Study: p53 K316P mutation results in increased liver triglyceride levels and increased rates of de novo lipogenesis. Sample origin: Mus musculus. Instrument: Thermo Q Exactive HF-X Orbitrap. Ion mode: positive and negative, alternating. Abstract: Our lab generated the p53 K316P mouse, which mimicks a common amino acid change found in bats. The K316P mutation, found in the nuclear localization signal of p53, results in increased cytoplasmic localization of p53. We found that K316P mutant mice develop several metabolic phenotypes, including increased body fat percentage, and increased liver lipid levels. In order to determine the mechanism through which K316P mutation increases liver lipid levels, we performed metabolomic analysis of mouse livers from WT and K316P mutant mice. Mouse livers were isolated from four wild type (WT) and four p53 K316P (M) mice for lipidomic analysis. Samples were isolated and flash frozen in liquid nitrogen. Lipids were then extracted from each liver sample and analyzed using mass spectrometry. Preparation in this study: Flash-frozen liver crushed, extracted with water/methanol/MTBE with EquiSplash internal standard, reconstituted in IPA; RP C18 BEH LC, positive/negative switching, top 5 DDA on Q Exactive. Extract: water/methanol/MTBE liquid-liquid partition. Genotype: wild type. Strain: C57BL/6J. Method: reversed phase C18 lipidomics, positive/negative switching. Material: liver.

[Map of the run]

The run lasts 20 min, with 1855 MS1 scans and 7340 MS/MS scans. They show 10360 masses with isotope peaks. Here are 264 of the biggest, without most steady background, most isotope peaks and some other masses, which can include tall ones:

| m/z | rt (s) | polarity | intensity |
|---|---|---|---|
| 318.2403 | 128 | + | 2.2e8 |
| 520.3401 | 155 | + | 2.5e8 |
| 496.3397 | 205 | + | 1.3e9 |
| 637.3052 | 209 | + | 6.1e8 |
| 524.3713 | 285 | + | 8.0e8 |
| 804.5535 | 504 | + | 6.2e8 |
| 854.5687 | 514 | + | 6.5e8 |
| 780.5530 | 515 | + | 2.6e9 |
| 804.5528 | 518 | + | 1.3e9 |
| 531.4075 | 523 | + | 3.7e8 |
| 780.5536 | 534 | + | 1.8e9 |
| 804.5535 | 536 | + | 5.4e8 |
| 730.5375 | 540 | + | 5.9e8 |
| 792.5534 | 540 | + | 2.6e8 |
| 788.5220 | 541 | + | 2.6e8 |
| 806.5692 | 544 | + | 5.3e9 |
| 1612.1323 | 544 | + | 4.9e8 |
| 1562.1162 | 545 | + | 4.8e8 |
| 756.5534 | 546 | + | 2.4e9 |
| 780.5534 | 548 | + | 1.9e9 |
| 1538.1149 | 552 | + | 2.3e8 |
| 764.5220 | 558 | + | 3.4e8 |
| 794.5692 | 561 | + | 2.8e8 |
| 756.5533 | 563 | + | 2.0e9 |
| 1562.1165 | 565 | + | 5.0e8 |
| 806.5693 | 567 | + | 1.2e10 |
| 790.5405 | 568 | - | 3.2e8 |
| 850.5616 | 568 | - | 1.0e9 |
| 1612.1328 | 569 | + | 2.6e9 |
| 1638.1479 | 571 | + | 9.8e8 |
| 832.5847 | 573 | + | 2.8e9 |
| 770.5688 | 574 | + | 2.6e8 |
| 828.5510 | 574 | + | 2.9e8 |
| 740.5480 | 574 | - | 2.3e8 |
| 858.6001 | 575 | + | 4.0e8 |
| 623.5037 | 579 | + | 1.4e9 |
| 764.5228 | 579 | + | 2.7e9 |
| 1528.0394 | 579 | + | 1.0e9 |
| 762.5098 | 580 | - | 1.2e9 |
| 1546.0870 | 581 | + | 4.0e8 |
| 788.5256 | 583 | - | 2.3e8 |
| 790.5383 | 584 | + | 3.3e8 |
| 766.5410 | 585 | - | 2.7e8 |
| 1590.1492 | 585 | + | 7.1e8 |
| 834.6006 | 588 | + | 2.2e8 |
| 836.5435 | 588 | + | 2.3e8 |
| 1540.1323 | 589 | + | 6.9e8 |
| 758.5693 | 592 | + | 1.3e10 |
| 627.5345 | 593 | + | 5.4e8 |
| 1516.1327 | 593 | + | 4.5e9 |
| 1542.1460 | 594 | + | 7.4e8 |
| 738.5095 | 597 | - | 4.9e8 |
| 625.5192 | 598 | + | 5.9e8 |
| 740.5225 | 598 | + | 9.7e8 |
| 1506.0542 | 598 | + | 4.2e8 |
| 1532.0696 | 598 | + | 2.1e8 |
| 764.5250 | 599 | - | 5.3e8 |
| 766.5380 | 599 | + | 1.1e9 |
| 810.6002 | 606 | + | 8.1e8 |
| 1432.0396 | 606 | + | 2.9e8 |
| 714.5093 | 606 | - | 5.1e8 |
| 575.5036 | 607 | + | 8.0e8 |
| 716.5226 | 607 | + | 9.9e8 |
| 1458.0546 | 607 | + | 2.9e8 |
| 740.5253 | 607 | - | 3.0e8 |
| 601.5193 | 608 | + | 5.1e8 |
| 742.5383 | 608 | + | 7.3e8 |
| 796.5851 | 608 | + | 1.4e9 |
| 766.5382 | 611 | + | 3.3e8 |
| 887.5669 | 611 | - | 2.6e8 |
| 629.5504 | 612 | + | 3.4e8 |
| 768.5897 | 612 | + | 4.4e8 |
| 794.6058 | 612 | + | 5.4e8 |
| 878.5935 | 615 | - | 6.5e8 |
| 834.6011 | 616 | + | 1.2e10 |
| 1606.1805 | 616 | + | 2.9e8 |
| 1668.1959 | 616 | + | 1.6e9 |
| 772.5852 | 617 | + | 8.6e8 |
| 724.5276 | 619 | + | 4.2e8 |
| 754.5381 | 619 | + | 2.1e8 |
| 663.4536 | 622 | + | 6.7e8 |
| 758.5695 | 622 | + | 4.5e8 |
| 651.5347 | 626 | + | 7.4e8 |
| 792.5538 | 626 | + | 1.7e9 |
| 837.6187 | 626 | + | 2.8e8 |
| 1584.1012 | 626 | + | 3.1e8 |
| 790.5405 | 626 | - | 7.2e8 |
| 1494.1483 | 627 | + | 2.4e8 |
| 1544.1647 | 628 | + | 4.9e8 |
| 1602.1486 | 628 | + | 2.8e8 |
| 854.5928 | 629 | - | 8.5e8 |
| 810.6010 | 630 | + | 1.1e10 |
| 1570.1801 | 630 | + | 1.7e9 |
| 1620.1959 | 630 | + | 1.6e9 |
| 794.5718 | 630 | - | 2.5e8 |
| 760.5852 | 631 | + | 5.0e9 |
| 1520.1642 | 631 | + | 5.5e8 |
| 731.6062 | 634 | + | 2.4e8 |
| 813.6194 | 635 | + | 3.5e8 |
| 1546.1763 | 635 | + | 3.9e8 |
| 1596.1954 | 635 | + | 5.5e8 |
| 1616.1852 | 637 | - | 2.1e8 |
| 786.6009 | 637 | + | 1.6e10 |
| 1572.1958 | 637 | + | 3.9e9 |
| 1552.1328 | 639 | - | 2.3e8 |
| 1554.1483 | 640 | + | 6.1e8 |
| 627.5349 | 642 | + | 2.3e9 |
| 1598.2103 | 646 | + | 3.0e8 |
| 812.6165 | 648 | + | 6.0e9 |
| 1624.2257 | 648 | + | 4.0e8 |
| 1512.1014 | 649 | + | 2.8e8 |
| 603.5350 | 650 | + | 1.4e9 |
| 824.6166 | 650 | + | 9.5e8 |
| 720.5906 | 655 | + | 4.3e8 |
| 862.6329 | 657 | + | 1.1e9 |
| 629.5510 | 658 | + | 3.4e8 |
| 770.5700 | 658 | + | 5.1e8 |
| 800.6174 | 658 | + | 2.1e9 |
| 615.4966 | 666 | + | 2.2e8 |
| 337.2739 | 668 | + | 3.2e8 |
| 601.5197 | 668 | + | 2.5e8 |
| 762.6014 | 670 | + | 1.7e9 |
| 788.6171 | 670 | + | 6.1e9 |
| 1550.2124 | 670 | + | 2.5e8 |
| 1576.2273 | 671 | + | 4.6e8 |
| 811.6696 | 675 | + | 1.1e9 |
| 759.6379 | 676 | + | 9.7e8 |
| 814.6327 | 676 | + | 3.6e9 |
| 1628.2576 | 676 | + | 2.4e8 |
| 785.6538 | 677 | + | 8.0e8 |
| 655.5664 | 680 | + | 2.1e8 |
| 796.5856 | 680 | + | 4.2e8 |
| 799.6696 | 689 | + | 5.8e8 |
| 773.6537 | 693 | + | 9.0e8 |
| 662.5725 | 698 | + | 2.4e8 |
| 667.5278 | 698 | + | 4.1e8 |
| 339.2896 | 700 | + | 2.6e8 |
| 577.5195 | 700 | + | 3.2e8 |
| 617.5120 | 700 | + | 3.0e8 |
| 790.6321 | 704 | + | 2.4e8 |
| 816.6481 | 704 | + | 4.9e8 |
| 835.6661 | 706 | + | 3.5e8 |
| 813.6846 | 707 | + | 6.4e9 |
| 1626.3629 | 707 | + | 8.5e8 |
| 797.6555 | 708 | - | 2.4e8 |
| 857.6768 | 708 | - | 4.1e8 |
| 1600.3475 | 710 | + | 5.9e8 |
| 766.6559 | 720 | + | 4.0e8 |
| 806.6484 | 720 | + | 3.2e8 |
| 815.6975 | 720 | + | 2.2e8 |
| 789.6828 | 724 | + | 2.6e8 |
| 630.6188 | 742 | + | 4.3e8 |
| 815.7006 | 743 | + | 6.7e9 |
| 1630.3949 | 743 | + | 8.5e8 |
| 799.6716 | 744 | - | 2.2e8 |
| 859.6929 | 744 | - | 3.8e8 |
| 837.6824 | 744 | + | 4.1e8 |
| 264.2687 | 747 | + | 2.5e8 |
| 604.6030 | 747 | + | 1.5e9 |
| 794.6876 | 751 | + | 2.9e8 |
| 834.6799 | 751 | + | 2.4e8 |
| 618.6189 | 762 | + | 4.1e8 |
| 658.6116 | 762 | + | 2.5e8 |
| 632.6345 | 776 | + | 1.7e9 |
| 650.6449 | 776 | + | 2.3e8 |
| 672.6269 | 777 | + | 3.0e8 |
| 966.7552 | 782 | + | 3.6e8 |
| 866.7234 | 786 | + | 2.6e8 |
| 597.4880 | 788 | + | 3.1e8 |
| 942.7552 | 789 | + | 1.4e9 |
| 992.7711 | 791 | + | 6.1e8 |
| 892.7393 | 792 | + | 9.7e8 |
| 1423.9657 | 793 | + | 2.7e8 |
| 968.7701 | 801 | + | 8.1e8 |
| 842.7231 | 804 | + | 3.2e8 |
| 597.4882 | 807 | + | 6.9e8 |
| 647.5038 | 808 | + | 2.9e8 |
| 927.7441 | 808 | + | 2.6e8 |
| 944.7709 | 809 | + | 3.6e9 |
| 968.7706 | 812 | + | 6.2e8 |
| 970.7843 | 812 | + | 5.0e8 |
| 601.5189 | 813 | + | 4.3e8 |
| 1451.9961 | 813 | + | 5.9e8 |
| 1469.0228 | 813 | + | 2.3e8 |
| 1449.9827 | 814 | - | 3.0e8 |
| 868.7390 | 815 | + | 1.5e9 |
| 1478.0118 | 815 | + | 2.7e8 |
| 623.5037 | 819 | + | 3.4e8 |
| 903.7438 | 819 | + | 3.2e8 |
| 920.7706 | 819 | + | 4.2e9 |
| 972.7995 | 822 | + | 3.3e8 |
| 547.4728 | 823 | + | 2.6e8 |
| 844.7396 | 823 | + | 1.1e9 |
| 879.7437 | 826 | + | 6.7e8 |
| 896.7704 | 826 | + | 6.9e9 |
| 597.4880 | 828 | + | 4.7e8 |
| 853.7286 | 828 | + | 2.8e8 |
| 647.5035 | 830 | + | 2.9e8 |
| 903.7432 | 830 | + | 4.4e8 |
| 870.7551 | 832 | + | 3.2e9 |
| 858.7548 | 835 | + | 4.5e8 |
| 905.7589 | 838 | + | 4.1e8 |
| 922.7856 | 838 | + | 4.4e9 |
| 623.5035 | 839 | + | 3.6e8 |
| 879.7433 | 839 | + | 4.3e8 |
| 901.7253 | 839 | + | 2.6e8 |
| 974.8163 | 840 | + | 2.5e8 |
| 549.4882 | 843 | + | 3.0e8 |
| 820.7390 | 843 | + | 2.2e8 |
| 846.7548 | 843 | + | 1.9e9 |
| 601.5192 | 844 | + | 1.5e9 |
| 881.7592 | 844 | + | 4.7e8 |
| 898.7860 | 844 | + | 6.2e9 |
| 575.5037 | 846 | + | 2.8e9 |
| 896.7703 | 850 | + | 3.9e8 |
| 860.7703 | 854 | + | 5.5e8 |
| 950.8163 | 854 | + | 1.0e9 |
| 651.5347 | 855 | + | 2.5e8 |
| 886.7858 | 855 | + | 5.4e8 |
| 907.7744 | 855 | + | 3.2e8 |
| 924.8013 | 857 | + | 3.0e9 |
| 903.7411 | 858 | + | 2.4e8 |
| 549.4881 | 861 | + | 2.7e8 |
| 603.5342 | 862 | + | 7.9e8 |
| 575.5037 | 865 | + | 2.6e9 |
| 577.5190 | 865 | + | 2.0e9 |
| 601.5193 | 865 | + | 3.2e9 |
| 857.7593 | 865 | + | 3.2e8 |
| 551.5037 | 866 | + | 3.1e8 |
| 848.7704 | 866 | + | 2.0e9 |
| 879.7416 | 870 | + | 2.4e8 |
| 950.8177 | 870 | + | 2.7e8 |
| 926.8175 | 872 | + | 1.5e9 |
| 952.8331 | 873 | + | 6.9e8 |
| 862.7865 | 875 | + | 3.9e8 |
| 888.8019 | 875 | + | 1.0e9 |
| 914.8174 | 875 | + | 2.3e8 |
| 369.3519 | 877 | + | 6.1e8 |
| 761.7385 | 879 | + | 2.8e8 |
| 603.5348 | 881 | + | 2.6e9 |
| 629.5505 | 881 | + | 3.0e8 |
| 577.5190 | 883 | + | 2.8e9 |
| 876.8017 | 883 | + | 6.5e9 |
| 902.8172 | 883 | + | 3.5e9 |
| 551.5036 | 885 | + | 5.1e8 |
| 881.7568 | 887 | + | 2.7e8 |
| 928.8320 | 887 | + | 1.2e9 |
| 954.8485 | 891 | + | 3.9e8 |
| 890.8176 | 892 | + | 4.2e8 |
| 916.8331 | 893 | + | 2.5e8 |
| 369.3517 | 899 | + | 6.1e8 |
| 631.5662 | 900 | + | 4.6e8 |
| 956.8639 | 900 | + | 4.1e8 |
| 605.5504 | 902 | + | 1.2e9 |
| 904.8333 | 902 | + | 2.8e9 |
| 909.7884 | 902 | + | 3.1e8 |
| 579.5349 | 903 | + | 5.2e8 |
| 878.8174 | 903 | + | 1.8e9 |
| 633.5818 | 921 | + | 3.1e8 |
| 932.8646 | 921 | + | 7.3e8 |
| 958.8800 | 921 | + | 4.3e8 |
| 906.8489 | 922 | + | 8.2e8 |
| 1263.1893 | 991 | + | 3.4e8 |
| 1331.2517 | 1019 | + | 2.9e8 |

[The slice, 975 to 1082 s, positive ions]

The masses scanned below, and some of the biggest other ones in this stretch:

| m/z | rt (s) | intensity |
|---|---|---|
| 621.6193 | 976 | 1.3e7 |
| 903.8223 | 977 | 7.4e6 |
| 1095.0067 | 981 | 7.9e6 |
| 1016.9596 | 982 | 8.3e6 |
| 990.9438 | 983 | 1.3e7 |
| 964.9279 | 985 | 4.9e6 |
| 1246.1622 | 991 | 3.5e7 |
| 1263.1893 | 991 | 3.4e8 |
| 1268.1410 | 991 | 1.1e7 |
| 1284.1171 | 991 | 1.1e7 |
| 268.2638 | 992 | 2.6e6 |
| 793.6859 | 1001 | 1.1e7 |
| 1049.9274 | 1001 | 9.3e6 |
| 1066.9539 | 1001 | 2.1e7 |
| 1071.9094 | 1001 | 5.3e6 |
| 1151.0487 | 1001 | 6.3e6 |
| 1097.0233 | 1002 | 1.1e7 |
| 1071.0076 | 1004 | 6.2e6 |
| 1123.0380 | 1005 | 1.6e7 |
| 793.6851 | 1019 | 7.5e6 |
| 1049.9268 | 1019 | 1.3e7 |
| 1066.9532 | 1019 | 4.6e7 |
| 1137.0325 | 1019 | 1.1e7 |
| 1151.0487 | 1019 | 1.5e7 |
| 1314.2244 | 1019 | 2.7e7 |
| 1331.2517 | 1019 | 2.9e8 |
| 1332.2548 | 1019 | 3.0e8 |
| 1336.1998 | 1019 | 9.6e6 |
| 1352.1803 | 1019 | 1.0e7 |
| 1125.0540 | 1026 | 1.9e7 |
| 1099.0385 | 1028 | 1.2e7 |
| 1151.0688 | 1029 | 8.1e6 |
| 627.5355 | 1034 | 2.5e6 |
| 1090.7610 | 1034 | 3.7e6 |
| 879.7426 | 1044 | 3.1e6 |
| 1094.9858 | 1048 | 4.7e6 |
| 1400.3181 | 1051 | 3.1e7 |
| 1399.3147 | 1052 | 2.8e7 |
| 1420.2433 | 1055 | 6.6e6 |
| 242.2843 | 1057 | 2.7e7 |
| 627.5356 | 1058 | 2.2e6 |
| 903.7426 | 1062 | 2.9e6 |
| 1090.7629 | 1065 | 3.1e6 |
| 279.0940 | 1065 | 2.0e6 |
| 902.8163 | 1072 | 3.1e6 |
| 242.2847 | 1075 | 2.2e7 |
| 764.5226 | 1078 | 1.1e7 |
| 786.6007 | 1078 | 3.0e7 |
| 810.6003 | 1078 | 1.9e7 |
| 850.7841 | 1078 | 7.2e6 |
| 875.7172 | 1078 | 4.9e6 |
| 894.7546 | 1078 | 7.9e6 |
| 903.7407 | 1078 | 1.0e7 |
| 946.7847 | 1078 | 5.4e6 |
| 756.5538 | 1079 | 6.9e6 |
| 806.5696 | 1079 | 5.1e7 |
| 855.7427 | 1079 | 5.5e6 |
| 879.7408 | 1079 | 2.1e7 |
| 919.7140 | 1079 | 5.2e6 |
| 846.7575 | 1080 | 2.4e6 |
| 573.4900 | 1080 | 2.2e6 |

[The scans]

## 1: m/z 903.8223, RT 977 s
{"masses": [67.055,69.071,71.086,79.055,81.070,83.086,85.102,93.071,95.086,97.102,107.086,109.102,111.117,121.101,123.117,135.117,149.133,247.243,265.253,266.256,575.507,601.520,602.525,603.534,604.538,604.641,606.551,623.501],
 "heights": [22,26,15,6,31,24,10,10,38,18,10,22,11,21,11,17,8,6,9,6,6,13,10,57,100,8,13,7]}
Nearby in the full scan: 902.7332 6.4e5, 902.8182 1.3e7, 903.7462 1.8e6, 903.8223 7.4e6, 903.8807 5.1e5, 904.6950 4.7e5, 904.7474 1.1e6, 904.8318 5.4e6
Composition C57H108NO6+; not identified further. Likely class: Glycerolipids. What was isolated is the M+1 isotope of that ion.

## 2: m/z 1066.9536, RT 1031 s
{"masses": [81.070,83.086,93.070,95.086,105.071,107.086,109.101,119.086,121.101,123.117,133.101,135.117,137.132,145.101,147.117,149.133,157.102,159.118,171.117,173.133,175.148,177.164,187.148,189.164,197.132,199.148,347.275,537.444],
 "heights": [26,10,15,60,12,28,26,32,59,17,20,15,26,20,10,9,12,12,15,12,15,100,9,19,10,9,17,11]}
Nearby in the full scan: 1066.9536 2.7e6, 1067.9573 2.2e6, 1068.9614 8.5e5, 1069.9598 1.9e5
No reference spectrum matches. No formula scored well. Small ions: 121.101 C9H13+, 119.086 C9H11+, 109.101 C8H13+, 107.086 C8H11+, 95.086 C7H11+.

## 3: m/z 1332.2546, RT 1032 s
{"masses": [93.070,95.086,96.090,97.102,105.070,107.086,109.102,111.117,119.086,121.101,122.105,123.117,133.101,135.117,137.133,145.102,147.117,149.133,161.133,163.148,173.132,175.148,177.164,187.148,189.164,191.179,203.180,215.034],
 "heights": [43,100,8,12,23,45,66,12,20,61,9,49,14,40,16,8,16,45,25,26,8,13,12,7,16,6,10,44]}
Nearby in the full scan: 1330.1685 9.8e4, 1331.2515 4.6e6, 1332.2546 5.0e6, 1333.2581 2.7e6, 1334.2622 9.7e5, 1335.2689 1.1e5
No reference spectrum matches. No formula scored well. Small ions: 123.117 C9H15+, 121.101 C9H13+, 109.102 C8H13+, 107.086 C8H11+, 95.086 C7H11+.

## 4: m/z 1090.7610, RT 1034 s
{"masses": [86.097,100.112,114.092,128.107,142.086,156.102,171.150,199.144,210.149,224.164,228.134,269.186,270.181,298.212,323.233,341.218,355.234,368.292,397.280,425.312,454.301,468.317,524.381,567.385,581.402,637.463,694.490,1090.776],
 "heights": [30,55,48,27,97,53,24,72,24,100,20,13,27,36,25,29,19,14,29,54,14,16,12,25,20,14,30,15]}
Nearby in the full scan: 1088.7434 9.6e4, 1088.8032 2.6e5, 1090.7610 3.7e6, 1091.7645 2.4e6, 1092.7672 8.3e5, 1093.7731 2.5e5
Likely formula C55H99N11O11 ([M+H]+, ion C55H100N11O11+).
Candidates for C55H99N11O11 [M+H]+, with the chance of each:
  0.17 CCC1NC(=O)CN(C)C(=O)C(C(C)C)N(C)C(=O)C(CC(C)C)N(C)C(=O)C(CC(C)C)N(C)C(=O)C(C)NC(=O)C(C)NC(=O)C(CC(C)C)N(C)C(=O)C(C(C)C)NC(=O)C(CC(C)C)N(C)C(=O)CN(C)C1=O
  0.83 not listed

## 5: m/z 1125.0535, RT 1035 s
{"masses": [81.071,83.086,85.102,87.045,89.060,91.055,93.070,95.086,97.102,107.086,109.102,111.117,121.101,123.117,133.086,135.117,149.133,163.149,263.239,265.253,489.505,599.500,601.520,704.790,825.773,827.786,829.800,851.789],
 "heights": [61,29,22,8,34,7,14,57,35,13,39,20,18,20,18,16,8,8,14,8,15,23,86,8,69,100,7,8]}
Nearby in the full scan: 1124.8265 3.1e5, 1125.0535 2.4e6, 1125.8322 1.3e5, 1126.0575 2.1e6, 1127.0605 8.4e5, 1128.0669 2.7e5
Likely formula C73H134O6 ([M+NH4]+, ion C73H138NO6+).

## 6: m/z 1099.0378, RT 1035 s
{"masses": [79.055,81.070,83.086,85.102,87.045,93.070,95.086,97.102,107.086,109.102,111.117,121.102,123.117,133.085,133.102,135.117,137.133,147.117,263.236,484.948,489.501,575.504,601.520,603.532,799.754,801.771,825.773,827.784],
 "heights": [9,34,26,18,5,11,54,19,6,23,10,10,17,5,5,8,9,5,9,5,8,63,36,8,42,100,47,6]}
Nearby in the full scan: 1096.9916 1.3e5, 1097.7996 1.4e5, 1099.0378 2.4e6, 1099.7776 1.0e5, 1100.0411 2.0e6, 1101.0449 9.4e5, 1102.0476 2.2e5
Tentative composition C71H136NO6+.

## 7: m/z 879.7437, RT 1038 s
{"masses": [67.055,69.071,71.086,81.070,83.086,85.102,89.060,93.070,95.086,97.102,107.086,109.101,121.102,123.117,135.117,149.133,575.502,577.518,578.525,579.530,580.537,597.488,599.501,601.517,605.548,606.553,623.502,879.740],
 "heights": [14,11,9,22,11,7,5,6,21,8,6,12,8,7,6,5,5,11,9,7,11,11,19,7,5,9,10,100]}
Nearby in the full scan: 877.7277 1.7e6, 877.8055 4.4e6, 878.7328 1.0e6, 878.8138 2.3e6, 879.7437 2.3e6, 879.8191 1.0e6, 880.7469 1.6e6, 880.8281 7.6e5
Likely formula C55H100O6 ([M+Na]+, ion C55H100NaO6+). Likely class: Glycerolipids. This scan alone may not settle the call.

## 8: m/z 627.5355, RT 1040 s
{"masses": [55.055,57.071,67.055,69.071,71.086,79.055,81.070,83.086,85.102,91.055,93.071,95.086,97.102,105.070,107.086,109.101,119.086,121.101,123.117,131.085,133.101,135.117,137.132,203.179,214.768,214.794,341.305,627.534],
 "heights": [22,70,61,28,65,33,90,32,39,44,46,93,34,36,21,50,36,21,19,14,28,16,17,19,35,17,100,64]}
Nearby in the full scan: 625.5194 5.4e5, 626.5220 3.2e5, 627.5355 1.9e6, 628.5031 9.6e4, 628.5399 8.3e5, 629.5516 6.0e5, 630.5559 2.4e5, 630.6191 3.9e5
Tentative composition C41H71O4+.

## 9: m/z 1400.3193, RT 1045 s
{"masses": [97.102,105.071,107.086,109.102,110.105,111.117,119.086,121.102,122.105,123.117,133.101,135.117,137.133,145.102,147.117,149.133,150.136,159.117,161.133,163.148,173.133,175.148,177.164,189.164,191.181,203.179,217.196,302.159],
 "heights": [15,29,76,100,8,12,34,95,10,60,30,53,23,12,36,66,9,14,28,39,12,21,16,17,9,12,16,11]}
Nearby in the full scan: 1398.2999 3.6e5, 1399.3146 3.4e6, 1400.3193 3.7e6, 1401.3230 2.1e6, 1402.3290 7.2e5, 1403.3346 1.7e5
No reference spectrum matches. No formula scored well. Small ions: 149.133 C11H17+, 123.117 C9H15+, 121.102 C9H13+, 109.102 C8H13+, 107.086 C8H11+.

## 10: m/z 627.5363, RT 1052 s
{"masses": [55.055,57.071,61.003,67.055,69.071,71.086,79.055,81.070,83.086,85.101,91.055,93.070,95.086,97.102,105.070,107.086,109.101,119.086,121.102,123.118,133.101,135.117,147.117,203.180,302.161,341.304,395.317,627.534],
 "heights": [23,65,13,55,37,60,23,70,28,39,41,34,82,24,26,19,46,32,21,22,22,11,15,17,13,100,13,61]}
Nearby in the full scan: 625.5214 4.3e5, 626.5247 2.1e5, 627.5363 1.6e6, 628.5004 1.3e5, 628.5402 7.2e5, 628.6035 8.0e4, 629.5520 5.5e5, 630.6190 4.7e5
Tentative composition C41H71O4+.

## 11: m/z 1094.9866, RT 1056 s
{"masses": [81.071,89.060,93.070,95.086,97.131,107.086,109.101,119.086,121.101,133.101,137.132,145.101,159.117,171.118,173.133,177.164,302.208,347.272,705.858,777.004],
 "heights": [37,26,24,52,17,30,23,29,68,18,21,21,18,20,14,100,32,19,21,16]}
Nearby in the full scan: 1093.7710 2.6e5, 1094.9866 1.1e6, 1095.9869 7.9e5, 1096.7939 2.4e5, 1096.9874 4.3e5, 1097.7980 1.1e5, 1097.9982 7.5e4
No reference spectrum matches. No formula scored well. Small ions: 121.101 C9H13+, 119.086 C9H11+, 107.086 C8H11+, 95.086 C7H11+, 81.071 C6H9+.

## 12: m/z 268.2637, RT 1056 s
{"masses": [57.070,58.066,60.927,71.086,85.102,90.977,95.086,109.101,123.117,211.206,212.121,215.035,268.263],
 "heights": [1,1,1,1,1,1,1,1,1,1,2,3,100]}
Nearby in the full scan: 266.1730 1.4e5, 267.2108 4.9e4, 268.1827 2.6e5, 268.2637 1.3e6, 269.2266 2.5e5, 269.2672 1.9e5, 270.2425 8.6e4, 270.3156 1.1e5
Composition C17H34NO+; not identified further.

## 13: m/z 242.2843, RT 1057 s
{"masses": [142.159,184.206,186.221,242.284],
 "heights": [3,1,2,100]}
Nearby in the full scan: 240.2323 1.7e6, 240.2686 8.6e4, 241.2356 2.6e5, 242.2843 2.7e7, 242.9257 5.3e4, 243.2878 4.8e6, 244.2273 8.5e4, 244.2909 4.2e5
Likely Tetrabutylammonium, CCCC[N+](CCCC)(CCCC)CCCC or a close isomer (C16H36N, [M]+). Likely class: Organonitrogen compounds.
Candidates for C16H36N [M]+, with the chance of each:
  0.48 Tetrabutylammonium, CCCC[N+](CCCC)(CCCC)CCCC
  0.52 not listed

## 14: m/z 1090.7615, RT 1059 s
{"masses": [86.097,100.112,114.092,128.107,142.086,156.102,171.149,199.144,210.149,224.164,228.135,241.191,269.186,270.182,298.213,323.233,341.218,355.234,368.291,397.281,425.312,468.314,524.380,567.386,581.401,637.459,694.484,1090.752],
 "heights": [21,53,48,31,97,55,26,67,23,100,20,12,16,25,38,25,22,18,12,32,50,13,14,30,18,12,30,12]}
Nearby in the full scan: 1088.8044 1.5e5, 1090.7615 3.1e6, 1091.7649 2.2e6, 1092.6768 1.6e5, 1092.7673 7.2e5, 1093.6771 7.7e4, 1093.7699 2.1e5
Likely formula C55H99N11O11 ([M+H]+, ion C55H100N11O11+).
Candidates for C55H99N11O11 [M+H]+, with the chance of each:
  0.17 CCC1NC(=O)CN(C)C(=O)C(C(C)C)N(C)C(=O)C(CC(C)C)N(C)C(=O)C(CC(C)C)N(C)C(=O)C(C)NC(=O)C(C)NC(=O)C(CC(C)C)N(C)C(=O)C(C(C)C)NC(=O)C(CC(C)C)N(C)C(=O)CN(C)C1=O
  0.83 not listed

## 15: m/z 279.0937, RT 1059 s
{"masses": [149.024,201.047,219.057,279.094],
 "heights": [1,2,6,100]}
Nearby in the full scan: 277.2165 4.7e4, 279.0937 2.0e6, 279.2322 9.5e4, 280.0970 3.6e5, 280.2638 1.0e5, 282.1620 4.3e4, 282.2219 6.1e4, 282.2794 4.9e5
Tentative composition C18H16OP+.

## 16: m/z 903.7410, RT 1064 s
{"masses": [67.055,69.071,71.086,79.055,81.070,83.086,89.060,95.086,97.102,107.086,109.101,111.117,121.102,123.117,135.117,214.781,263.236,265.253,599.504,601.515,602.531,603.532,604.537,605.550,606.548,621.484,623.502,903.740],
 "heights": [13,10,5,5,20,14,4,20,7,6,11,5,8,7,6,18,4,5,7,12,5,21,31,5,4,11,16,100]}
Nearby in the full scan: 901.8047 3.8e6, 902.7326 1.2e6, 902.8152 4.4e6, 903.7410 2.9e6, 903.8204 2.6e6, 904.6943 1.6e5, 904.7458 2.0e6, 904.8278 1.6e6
Tentative composition C57H100NaO6+.

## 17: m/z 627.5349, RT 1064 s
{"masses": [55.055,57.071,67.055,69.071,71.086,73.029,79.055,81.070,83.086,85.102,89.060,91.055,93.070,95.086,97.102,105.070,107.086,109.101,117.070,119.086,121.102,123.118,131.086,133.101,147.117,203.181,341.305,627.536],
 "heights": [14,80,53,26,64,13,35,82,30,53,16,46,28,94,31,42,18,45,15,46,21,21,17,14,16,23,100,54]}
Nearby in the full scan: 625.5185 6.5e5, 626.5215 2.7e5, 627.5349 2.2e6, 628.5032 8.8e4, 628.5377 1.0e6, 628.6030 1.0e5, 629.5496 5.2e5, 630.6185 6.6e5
Tentative composition C41H71O4+.

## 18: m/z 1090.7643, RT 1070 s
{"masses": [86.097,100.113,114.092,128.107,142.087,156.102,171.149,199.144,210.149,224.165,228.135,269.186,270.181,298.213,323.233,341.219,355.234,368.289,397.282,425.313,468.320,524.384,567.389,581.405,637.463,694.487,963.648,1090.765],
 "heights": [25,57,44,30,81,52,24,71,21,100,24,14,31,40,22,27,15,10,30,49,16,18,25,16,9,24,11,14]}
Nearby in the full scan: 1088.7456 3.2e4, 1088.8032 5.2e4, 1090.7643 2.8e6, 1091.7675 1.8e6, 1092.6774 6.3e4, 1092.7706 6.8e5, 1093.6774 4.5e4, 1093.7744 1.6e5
Likely formula C55H99N11O11 ([M+H]+, ion C55H100N11O11+).
Candidates for C55H99N11O11 [M+H]+, with the chance of each:
  0.17 CCC1NC(=O)CN(C)C(=O)C(C(C)C)N(C)C(=O)C(CC(C)C)N(C)C(=O)C(CC(C)C)N(C)C(=O)C(C)NC(=O)C(C)NC(=O)C(CC(C)C)N(C)C(=O)C(C(C)C)NC(=O)C(CC(C)C)N(C)C(=O)CN(C)C1=O
  0.83 not listed

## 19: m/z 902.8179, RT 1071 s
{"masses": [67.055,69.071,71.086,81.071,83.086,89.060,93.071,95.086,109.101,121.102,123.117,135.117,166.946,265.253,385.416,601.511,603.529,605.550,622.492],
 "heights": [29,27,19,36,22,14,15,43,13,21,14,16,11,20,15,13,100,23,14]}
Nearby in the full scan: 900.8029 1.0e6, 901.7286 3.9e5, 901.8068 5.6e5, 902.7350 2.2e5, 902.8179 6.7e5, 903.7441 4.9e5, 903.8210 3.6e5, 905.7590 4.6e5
Composition C57H108NO6+; not identified further. Likely class: Glycerolipids.

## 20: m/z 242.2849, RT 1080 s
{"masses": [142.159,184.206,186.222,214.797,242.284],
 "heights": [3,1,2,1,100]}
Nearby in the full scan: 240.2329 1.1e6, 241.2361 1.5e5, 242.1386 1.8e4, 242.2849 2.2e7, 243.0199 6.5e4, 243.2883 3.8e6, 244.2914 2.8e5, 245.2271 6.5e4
Tentatively Tetrabutylammonium, CCCC[N+](CCCC)(CCCC)CCCC or a related isomer (C16H36N, [M]+). Likely class: Organonitrogen compounds.
Candidates for C16H36N [M]+, with the chance of each:
  0.36 Tetrabutylammonium, CCCC[N+](CCCC)(CCCC)CCCC
  0.64 not listed

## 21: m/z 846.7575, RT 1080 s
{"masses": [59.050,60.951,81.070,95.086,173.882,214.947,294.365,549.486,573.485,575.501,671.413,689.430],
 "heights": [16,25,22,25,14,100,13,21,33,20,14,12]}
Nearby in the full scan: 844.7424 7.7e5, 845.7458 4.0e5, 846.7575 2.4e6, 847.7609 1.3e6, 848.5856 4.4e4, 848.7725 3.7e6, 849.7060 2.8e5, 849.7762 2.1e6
Composition C53H100NO6+; not identified further. This scan alone may not settle the call. Some main peaks are unassigned, so the spectrum may be mixed.

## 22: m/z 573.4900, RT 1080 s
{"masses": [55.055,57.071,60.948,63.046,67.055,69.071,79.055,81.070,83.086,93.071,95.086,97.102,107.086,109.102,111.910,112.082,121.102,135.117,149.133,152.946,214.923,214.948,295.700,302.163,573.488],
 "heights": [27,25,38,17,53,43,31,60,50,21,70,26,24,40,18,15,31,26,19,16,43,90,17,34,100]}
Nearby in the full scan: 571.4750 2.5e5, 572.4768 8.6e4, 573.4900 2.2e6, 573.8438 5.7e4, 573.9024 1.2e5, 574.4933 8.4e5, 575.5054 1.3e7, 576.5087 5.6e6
Tentative composition C37H65O4+. This spectrum alone may not be enough to confirm it.

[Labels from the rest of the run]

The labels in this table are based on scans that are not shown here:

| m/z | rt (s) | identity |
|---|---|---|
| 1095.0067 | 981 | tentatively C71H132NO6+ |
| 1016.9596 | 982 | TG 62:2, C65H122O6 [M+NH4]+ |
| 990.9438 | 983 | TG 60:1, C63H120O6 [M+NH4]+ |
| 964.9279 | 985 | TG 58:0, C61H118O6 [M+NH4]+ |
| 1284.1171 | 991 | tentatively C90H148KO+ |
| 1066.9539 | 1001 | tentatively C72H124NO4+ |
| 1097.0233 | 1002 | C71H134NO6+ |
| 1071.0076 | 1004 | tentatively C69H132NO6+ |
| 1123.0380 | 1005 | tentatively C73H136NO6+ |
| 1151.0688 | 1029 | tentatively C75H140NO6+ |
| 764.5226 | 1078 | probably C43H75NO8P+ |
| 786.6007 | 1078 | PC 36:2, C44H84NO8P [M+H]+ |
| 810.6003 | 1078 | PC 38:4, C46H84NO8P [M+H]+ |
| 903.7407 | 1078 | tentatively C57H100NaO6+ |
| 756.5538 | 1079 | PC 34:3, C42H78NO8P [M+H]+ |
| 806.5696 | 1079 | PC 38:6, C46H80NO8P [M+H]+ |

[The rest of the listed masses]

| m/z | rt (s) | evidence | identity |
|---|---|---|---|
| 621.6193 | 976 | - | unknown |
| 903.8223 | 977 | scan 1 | perhaps an isotope peak of C57H108NO6+ |
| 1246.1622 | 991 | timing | probably [M+H]+ of the molecule that gives 1284.1171 (tentatively C90H148O) |
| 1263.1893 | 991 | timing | probably [M+NH4]+ of the molecule that gives 1284.1171 (tentatively C90H148O) |
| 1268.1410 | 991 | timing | probably [M+Na]+ of the molecule that gives 1284.1171 (tentatively C90H148O) |
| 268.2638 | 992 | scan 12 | C17H34NO+ |
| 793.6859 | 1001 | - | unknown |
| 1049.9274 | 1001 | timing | probably [M+H]+ of the molecule that gives 1066.9539 (tentatively C72H120O4) |
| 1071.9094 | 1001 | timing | probably [M+Na]+ of the molecule that gives 1066.9539 (tentatively C72H120O4) |
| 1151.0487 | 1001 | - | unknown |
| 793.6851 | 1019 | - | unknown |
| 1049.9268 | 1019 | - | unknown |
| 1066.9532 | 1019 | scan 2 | unknown |
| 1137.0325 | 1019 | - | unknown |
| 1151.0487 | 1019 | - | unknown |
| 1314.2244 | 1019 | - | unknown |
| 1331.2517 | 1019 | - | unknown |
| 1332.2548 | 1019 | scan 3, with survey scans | probably an isotope peak of 1331.2517 |
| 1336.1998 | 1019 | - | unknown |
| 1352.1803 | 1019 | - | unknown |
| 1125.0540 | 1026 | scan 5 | probably C73H134O6 [M+NH4]+ |
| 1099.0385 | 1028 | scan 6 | tentatively C71H136NO6+ |
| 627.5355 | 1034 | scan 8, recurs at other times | tentatively C41H71O4+ (perhaps background, or a peak's tail) |
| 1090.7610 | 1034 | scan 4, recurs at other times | probably C55H99N11O11 [M+H]+ (perhaps background, or a peak's tail) |
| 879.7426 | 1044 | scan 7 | probably C55H100O6 [M+Na]+ |
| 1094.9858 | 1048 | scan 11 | unknown |
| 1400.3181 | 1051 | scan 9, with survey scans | probably an isotope peak of 1399.3147 |
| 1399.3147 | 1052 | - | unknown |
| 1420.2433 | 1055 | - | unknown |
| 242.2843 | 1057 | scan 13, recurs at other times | likely Tetrabutylammonium or an isomer, C16H36N [M]+, usually a lab contaminant (perhaps background, or a peak's tail) |
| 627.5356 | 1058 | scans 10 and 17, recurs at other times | tentatively C41H71O4+ (perhaps background, or a peak's tail) |
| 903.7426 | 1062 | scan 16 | tentatively C57H100NaO6+ |
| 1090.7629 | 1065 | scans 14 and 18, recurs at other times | probably C55H99N11O11 [M+H]+ (perhaps background, or a peak's tail) |
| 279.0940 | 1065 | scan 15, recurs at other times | tentatively C18H16OP+ (perhaps background, or a peak's tail) |
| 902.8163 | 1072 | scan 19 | C57H108NO6+ |
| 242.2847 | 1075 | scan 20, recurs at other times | tentatively Tetrabutylammonium or an isomer, C16H36N [M]+, usually a lab contaminant (perhaps background, or a peak's tail) |
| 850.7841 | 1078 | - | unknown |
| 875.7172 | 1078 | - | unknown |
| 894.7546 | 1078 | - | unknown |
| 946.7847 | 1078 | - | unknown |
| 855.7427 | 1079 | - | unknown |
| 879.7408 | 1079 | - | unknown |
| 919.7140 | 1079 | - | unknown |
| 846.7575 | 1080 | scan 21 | probably C53H100NO6+ (the spectrum may be mixed) |
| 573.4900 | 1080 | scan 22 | tentatively C37H65O4+ |

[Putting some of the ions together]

- At 991 s, 4 masses probably come from one molecule, C90H148O: 1284.1171 [M+K]+, 1246.1622 [M+H]+, 1268.1410 [M+Na]+ and 1263.1893 [M+NH4]+.
- At 1001 s, 3 masses probably come from one molecule, C72H120O4: 1066.9539 [M+NH4]+, 1049.9274 [M+H]+ and 1071.9094 [M+Na]+.